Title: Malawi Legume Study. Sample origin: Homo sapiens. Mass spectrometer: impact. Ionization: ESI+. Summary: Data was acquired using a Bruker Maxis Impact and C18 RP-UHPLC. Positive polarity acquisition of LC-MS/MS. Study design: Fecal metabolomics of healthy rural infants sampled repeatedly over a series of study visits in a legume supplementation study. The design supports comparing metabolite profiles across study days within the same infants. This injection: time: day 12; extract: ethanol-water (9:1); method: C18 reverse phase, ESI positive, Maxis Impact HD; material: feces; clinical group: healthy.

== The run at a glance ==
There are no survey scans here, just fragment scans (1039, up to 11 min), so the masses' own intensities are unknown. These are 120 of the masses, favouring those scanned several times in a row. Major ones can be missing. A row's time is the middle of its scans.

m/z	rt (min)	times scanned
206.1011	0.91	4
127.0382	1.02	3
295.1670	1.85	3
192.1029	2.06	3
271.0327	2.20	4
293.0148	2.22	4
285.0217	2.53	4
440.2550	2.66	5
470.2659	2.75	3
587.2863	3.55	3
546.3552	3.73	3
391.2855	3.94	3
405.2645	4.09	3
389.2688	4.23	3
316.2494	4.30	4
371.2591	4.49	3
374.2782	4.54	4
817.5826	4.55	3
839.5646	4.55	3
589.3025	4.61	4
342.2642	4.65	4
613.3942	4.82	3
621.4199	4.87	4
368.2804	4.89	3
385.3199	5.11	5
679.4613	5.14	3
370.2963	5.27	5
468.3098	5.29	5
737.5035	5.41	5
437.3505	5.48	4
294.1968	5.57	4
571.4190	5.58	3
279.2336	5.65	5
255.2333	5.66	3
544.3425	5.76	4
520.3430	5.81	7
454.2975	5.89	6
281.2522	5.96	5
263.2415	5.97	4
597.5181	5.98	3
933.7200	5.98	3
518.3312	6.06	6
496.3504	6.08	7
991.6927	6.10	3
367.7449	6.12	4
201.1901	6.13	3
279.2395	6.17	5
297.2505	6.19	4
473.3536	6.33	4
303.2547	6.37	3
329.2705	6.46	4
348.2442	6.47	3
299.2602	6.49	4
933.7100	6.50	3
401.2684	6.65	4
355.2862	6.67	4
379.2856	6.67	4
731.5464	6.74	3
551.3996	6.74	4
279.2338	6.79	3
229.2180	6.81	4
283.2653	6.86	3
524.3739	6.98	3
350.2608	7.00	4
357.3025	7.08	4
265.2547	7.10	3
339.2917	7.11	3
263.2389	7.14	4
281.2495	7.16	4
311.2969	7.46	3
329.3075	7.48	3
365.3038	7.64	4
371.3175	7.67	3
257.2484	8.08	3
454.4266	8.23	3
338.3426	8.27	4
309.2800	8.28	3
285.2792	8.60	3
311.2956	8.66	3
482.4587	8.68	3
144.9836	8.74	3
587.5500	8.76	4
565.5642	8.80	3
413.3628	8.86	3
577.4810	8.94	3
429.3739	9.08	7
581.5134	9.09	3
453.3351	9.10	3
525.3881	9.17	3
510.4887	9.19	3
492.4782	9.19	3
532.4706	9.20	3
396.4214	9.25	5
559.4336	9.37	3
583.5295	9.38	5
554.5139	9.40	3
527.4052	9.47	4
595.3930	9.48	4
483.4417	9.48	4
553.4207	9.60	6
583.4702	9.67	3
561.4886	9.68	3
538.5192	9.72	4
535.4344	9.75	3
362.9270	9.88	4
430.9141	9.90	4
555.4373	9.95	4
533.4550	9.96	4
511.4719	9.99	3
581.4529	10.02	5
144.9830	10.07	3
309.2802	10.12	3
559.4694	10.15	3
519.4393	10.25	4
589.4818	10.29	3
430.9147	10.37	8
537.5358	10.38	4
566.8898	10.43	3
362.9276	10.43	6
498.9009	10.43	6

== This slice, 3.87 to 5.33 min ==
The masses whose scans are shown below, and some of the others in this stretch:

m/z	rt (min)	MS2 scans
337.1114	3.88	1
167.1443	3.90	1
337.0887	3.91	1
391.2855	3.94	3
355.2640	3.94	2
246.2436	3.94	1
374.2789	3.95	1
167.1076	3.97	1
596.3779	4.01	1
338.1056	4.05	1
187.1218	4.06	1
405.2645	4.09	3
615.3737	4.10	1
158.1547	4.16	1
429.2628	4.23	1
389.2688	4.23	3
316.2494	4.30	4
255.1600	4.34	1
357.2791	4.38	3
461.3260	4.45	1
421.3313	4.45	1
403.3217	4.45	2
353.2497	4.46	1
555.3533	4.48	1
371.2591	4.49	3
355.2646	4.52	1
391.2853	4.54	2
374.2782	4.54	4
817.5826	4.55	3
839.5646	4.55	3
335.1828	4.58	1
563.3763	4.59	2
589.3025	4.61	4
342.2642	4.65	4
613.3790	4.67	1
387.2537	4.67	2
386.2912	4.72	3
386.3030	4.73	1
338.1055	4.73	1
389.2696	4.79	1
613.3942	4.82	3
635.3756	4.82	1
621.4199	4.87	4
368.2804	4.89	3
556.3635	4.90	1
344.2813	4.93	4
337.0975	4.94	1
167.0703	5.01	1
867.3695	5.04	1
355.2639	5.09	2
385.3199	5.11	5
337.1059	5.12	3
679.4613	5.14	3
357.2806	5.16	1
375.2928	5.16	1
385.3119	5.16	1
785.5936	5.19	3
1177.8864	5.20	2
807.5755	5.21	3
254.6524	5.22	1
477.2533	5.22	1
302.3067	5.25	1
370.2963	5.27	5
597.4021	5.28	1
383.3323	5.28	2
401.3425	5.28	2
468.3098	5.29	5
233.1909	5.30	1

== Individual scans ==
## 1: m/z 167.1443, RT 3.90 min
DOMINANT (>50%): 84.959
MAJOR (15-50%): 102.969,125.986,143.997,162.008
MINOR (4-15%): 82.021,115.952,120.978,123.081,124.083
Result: Best ion formula, uncertain: C11H19O+. This spectrum alone may not be enough to confirm it. Some main peaks are unassigned, so the spectrum may be mixed.

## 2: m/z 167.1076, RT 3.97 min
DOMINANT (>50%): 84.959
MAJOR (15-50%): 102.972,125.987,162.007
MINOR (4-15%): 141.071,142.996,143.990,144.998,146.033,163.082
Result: Best ion formula, uncertain: C10H15O2+. This spectrum alone may not be enough to confirm it. Some main peaks are unassigned, so the spectrum may be mixed.

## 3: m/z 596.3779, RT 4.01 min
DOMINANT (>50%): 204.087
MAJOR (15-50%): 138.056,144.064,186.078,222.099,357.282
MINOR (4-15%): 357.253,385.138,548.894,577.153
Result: Best ion formula, uncertain: C32H54NO9+. A better scan would help confirm this.
Chance of each structure for C32H53NO9 [M+H]+:
- CC(=O)NC1C(OC2CCC3(C)C(C2)CC(O)C2C3CCC3(C)C(C(C)CCC(=O)O)CCC23)OC(CO)C(O)C1O: 0.28
- CC(=O)NC1C(OC2CCC3(C)C(CCC4C3CC(O)C3(C)C(C(C)CCC(=O)O)CCC43)C2)OC(CO)C(O)C1O: 0.13
- CC(=O)NC1C(OC2CCC3(C)C(C2)C(O)CC2C4CCC(C(C)CCC(=O)O)C4(C)CCC23)OC(CO)C(O)C1O: 0.12
- CC(=O)NC1C(OC2CC3C4CCC(C(C)CCC(=O)O)C4(C)CCC3C3(C)CCC(O)CC23)OC(CO)C(O)C1O: 0.05
- CC(=O)NC1C(OC2CC3CC(O)CCC3(C)C3CCC4(C)C(C(C)CCC(=O)O)CCC4C23)OC(CO)C(O)C1O: 0.05
- none of these: 0.37

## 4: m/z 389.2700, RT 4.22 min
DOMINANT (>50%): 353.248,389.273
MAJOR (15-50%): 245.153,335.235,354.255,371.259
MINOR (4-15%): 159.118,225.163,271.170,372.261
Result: Tentatively 7-Ketodeoxycholic acid, CC(CCC(=O)O)C1CCC2C3C(=O)CC4CC(O)CCC4(C)C3CC(O)C12C (C24H38O5, [M+H-H2O]+). Likely class: Steroids and steroid derivatives.
Chance of each structure:
- 7-Ketodeoxycholic acid, CC(CCC(=O)O)C1CCC2C3C(=O)CC4CC(O)CCC4(C)C3CC(O)C12C as [M+H-H2O]+: 0.69
- CC(CCC(=O)O)C1CCC2C3=CCC4CC(O)CCC4(C)C3=CC(O)C21C as [M+H]+: 0.04
- none of these: 0.27

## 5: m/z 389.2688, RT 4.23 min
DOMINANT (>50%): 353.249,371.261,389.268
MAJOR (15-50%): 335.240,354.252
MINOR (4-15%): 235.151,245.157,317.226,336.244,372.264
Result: Tentatively 7-Ketodeoxycholic acid, CC(CCC(=O)O)C1CCC2C3C(=O)CC4CC(O)CCC4(C)C3CC(O)C12C (C24H38O5, [M+H-H2O]+). Likely class: Steroids and steroid derivatives.
Chance of each structure:
- 7-Ketodeoxycholic acid, CC(CCC(=O)O)C1CCC2C3C(=O)CC4CC(O)CCC4(C)C3CC(O)C12C as [M+H-H2O]+: 0.68
- CC(CCC(=O)O)C1CCC2C3=CCC4CC(O)CCC4(C)C3=CC(O)C21C as [M+H]+: 0.04
- none of these: 0.28

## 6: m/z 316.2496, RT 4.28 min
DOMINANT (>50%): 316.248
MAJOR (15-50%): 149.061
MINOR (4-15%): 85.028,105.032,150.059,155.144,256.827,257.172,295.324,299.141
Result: Best ion formula, uncertain: C17H34NO4+.

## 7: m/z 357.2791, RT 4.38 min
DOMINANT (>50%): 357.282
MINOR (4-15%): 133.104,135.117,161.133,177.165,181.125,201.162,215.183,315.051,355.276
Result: Ion formula C24H37O2+; adduct and structure open. A better scan would help confirm this.

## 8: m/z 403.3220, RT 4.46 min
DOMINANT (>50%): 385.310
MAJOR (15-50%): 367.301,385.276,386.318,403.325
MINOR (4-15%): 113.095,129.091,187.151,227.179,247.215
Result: Best ion formula, uncertain: C26H43O3+.

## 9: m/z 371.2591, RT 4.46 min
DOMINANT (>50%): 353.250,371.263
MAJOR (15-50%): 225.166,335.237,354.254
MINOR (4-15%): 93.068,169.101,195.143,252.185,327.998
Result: Best ion formula, uncertain: C24H35O3+.

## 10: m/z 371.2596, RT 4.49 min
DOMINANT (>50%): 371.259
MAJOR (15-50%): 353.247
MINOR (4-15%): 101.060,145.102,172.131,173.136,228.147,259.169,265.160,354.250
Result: Best ion formula, uncertain: C24H35O3+.

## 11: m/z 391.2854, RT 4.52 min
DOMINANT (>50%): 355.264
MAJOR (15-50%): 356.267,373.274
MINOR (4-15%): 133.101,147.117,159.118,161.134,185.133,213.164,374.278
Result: [M+H-H2O]+ of C24H40O5; probably cholic acid, CC(CCC(=O)O)C1CCC2C3C(O)CC4CC(O)CCC4(C)C3CC(O)C12C or a near isomer. Likely class: Steroids and steroid derivatives.
Chance of each structure:
- cholic acid, CC(CCC(=O)O)C1CCC2C3C(O)CC4CC(O)CCC4(C)C3CC(O)C12C as [M+H-H2O]+: 0.36
- CC(CCC(=O)O)C1CCC2C3CCC4CC(O)CCC4(C)C34OC4CC12C as [M+H]+: 0.04
- 3beta-Hydroxy-11-oxo-5beta-cholan-24-oic Acid, CC(CCC(=O)O)C1CCC2C3CCC4CC(O)CCC4(C)C3C(=O)CC12C as [M+H]+: 0.04
- CC(CCC(=O)O)C1CCC2C3C(O)CC4CC(O)CCC4(C)C3C(O)CC12C as [M+H-H2O]+: 0.04
- 3alpha,12alpha,15alpha-Trihydroxy-5beta-cholan-24-oic Acid, CC(CCC(=O)O)C1CC(O)C2C3CCC4CC(O)CCC4(C)C3CC(O)C12C as [M+H-H2O]+: 0.04
- none of these: 0.48

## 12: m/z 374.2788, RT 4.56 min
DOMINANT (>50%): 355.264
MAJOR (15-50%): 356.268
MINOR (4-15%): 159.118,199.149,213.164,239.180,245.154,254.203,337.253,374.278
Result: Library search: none. No confident formula. Low-mass fragments fit 159.118 C12H15+.

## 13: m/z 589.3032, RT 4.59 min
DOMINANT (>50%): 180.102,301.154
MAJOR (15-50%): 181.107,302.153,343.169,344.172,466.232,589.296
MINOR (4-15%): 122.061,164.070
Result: C33H41N4O6+; most likely C33H40N4O6 as [M+H]+. No structure assigned. Likely class: Tetrapyrroles and derivatives.
Chance of each structure for C33H40N4O6 [M+H]+:
- C=CC1=C(C)C(Cc2[nH]c(Cc3[nH]c(CC4NC(=O)C(C)=C4C=C)c(C)c3CCC(=O)O)c(CCC(=O)O)c2C)NC1=O: 0.22
- CCC1=C(C)C(=O)NC1=Cc1[nH]c(Cc2[nH]c(C=C3NC(=O)C(C)=C3CC)c(C)c2CCC(=O)O)c(CCC(=O)O)c1C: 0.03
- C=CC1=C(C)C(Cc2[nH]c(Cc3[nH]c(CC4NC(=O)C(C=C)=C4C)c(C)c3CCC(=O)O)c(CCC(=O)O)c2C)NC1=O (in silico): 0.03
- none of these: 0.72

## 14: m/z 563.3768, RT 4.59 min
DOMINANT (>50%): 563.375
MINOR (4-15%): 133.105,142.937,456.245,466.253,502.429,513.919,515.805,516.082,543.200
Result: Best ion formula, uncertain: C27H56NaO10+. This ion alone may not settle the call.

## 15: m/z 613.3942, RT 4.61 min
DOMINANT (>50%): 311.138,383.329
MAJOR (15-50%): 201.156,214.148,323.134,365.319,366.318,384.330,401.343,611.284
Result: Best ion formula, uncertain: C33H57O10+. A better scan would help confirm this.

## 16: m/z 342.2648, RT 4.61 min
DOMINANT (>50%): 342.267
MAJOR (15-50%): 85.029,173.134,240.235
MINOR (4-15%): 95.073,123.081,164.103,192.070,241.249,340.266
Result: Best ion formula, uncertain: C19H36NO4+. A better scan would help confirm this.

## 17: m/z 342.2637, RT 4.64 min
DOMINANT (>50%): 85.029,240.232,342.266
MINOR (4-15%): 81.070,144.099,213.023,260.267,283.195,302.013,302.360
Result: Ion formula C19H36NO4+; adduct and structure open. A better scan would help confirm this.

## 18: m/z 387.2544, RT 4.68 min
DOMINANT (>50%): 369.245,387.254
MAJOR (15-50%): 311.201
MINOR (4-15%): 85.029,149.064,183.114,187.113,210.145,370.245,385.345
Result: Best ion formula, uncertain: C24H35O4+.

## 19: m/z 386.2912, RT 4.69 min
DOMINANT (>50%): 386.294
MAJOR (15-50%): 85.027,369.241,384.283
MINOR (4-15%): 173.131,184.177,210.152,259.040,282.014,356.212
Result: Best ion formula, uncertain: C21H40NO5+. A better scan would help confirm this.

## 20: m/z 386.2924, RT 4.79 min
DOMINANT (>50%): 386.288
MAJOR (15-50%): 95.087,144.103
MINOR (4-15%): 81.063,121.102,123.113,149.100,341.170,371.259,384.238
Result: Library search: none. No confident formula. Low-mass fragments fit 95.087 C7H11+.

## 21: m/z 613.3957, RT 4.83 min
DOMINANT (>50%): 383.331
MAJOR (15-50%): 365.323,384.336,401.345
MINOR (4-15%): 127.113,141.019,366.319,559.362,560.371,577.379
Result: Tentatively cholestane-3,7,12,25-tetrol-3-glucuronide, CC(CCCC(C)(C)O)C1CCC2C3C(O)CC4CC(OC5OC(C(=O)O)C(O)C(O)C5O)CCC4(C)C3CC(O)C12C or a related isomer (C33H56O10, [M+H]+). Likely class: Steroids and steroid derivatives.
Chance of each structure for C33H56O10 [M+H]+:
- cholestane-3,7,12,25-tetrol-3-glucuronide, CC(CCCC(C)(C)O)C1CCC2C3C(O)CC4CC(OC5OC(C(=O)O)C(O)C(O)C5O)CCC4(C)C3CC(O)C12C: 0.20
- none of these: 0.80

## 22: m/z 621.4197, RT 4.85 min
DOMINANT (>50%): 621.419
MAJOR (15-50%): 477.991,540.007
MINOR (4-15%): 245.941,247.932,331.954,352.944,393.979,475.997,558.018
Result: Ion formula C30H62NaO11+; adduct and structure open. This ion alone may not settle the call.

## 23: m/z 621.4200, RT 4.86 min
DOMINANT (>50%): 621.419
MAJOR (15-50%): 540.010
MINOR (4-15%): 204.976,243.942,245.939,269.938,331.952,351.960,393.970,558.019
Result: Ion formula C30H62NaO11+; adduct and structure open. This ion alone may not settle the call.

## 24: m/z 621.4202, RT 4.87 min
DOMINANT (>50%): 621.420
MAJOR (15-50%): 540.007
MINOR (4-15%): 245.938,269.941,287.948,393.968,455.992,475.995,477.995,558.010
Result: Ion formula C30H62NaO11+; adduct and structure open. This ion alone may not settle the call.

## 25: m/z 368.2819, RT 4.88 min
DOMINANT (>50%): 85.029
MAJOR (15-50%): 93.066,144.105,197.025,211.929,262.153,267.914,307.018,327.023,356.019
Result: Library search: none. No confident formula. Low-mass fragments fit 85.029 C4H5O2+.

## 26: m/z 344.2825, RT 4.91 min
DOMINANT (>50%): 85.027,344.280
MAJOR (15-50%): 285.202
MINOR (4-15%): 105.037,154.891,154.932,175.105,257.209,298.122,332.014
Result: Best ion formula, uncertain: C19H38NO4+.

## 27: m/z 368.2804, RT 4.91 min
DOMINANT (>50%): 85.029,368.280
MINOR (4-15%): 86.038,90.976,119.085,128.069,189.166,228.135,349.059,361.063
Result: Best ion formula, uncertain: C21H38NO4+. Likely class: Fatty Acyls.

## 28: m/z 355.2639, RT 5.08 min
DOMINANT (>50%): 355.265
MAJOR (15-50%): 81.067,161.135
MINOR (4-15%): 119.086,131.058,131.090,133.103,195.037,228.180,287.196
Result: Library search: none. No confident formula. Low-mass fragments fit 133.103 C10H13+, 119.086 C9H11+.

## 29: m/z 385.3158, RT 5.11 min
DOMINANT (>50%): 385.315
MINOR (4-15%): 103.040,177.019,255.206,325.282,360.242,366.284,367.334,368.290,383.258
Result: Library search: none. No confident formula. Precursor loses NH3 to 368.290. Low-mass fragments fit 103.040 C4H7O3+.

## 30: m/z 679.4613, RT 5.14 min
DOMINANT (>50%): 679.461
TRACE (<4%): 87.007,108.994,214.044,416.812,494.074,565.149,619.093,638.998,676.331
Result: Best ion formula, uncertain: C33H68NaO12+. This ion alone may not settle the call.

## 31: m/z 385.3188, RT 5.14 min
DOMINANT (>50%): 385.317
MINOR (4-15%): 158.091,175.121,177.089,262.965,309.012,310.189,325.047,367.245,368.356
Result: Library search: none. No confident formula.

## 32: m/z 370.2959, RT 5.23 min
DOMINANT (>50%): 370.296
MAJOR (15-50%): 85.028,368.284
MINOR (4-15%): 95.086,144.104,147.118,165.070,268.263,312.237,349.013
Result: Best ion formula, uncertain: C21H40NO4+.

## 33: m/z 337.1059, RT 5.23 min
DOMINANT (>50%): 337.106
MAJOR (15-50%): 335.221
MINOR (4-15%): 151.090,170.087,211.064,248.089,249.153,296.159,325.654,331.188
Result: Best ion formula, uncertain: C20H17O5+. A better scan would help confirm this.

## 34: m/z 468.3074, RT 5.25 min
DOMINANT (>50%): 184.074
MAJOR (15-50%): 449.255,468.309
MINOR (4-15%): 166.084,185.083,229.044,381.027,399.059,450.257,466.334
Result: Best ion formula, uncertain: C22H47NO7P+. A better scan would help confirm this.

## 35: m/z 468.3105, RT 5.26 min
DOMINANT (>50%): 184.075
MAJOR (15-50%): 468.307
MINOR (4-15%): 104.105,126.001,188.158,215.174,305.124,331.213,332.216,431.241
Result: Best ion formula, uncertain: C22H47NO7P+. Likely class: Glycerophospholipids.

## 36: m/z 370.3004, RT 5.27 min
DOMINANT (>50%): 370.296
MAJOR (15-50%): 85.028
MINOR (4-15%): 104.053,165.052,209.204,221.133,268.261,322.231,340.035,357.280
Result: Best ion formula, uncertain: C21H40NO4+. A better scan would help confirm this.

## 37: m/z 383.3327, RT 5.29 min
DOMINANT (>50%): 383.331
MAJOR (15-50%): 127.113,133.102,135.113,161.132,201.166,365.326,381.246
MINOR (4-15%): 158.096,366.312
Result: Best ion formula, uncertain: C27H43O+.

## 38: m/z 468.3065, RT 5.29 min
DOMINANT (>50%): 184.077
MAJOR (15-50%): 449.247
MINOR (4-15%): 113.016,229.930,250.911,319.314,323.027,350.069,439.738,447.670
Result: Best ion formula, uncertain: C22H47NO7P+. A better scan would help confirm this.

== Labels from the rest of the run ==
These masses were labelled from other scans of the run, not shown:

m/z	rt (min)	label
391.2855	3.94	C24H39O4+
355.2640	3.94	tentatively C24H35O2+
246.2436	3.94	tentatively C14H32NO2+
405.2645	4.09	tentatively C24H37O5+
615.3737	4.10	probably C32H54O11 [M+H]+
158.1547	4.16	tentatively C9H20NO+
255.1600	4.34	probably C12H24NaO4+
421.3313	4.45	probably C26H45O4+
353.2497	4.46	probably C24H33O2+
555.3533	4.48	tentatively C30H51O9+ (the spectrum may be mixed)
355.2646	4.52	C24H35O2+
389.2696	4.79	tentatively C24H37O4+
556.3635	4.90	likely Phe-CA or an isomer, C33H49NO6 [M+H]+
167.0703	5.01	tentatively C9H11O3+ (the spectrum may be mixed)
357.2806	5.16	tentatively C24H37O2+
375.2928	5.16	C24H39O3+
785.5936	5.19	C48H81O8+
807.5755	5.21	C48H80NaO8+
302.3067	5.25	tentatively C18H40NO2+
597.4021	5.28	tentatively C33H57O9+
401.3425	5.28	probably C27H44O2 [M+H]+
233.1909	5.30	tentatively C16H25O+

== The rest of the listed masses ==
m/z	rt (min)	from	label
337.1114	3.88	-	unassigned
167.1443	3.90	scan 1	tentatively C11H19O+ (the spectrum may be mixed)
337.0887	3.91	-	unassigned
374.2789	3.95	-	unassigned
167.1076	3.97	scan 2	tentatively C10H15O2+ (the spectrum may be mixed)
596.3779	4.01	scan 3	tentatively C32H54NO9+
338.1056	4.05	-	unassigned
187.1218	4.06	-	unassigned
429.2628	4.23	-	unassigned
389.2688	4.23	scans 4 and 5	tentatively 7-Ketodeoxycholic acid, C24H38O5 [M+H-H2O]+
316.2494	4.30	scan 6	tentatively C17H34NO4+
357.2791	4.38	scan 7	probably C24H37O2+
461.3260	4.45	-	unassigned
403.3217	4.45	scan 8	tentatively C26H43O3+
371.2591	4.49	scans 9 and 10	tentatively C24H35O3+
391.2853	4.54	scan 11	likely cholic acid or an isomer, C24H40O5 [M+H-H2O]+
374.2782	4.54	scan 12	unassigned
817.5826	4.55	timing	probably [2M+H]+ of the molecule that gives 391.2853 (likely cholic acid or an isomer)
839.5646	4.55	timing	probably [2M+Na]+ of the molecule that gives 391.2853 (likely cholic acid or an isomer)
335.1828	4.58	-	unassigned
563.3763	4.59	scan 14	tentatively C27H56NaO10+
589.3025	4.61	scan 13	probably C33H40N4O6 [M+H]+
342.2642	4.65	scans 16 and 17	tentatively C19H36NO4+
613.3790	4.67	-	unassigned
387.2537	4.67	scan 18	tentatively C24H35O4+
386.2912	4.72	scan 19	tentatively C21H40NO5+
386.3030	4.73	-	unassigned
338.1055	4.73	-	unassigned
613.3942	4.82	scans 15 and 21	tentatively cholestane-3,7,12,25-tetrol-3-glucuronide or an isomer, C33H56O10 [M+H]+
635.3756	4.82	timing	probably [M+Na]+ of the molecule that gives 613.3942 (tentatively cholestane-3,7,12,25-tetrol-3-glucuronide or an isomer)
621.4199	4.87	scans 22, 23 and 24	probably C30H62NaO11+
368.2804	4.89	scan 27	tentatively C21H38NO4+
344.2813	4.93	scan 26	tentatively C19H38NO4+
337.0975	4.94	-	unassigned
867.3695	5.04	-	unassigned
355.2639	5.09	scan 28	unassigned
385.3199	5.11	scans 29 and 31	unassigned
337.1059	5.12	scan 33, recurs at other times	tentatively C20H17O5+ (perhaps background, or a peak's tail)
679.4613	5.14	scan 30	tentatively C33H68NaO12+
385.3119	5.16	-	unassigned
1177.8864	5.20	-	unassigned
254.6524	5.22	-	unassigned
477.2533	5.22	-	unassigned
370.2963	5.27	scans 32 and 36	tentatively C21H40NO4+
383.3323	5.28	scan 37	tentatively C27H43O+
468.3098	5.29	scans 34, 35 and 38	tentatively C22H47NO7P+

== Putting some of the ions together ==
- At 4.54 min, 3 masses probably come from one molecule, likely cholic acid or an isomer (C24H40O5): 391.2853 [M+H-H2O]+, 817.5826 [2M+H]+ and 839.5646 [2M+Na]+.
- At 4.82 min, 2 masses probably come from one molecule, tentatively cholestane-3,7,12,25-tetrol-3-glucuronide or an isomer (C33H56O10): 613.3942 [M+H]+ and 635.3756 [M+Na]+.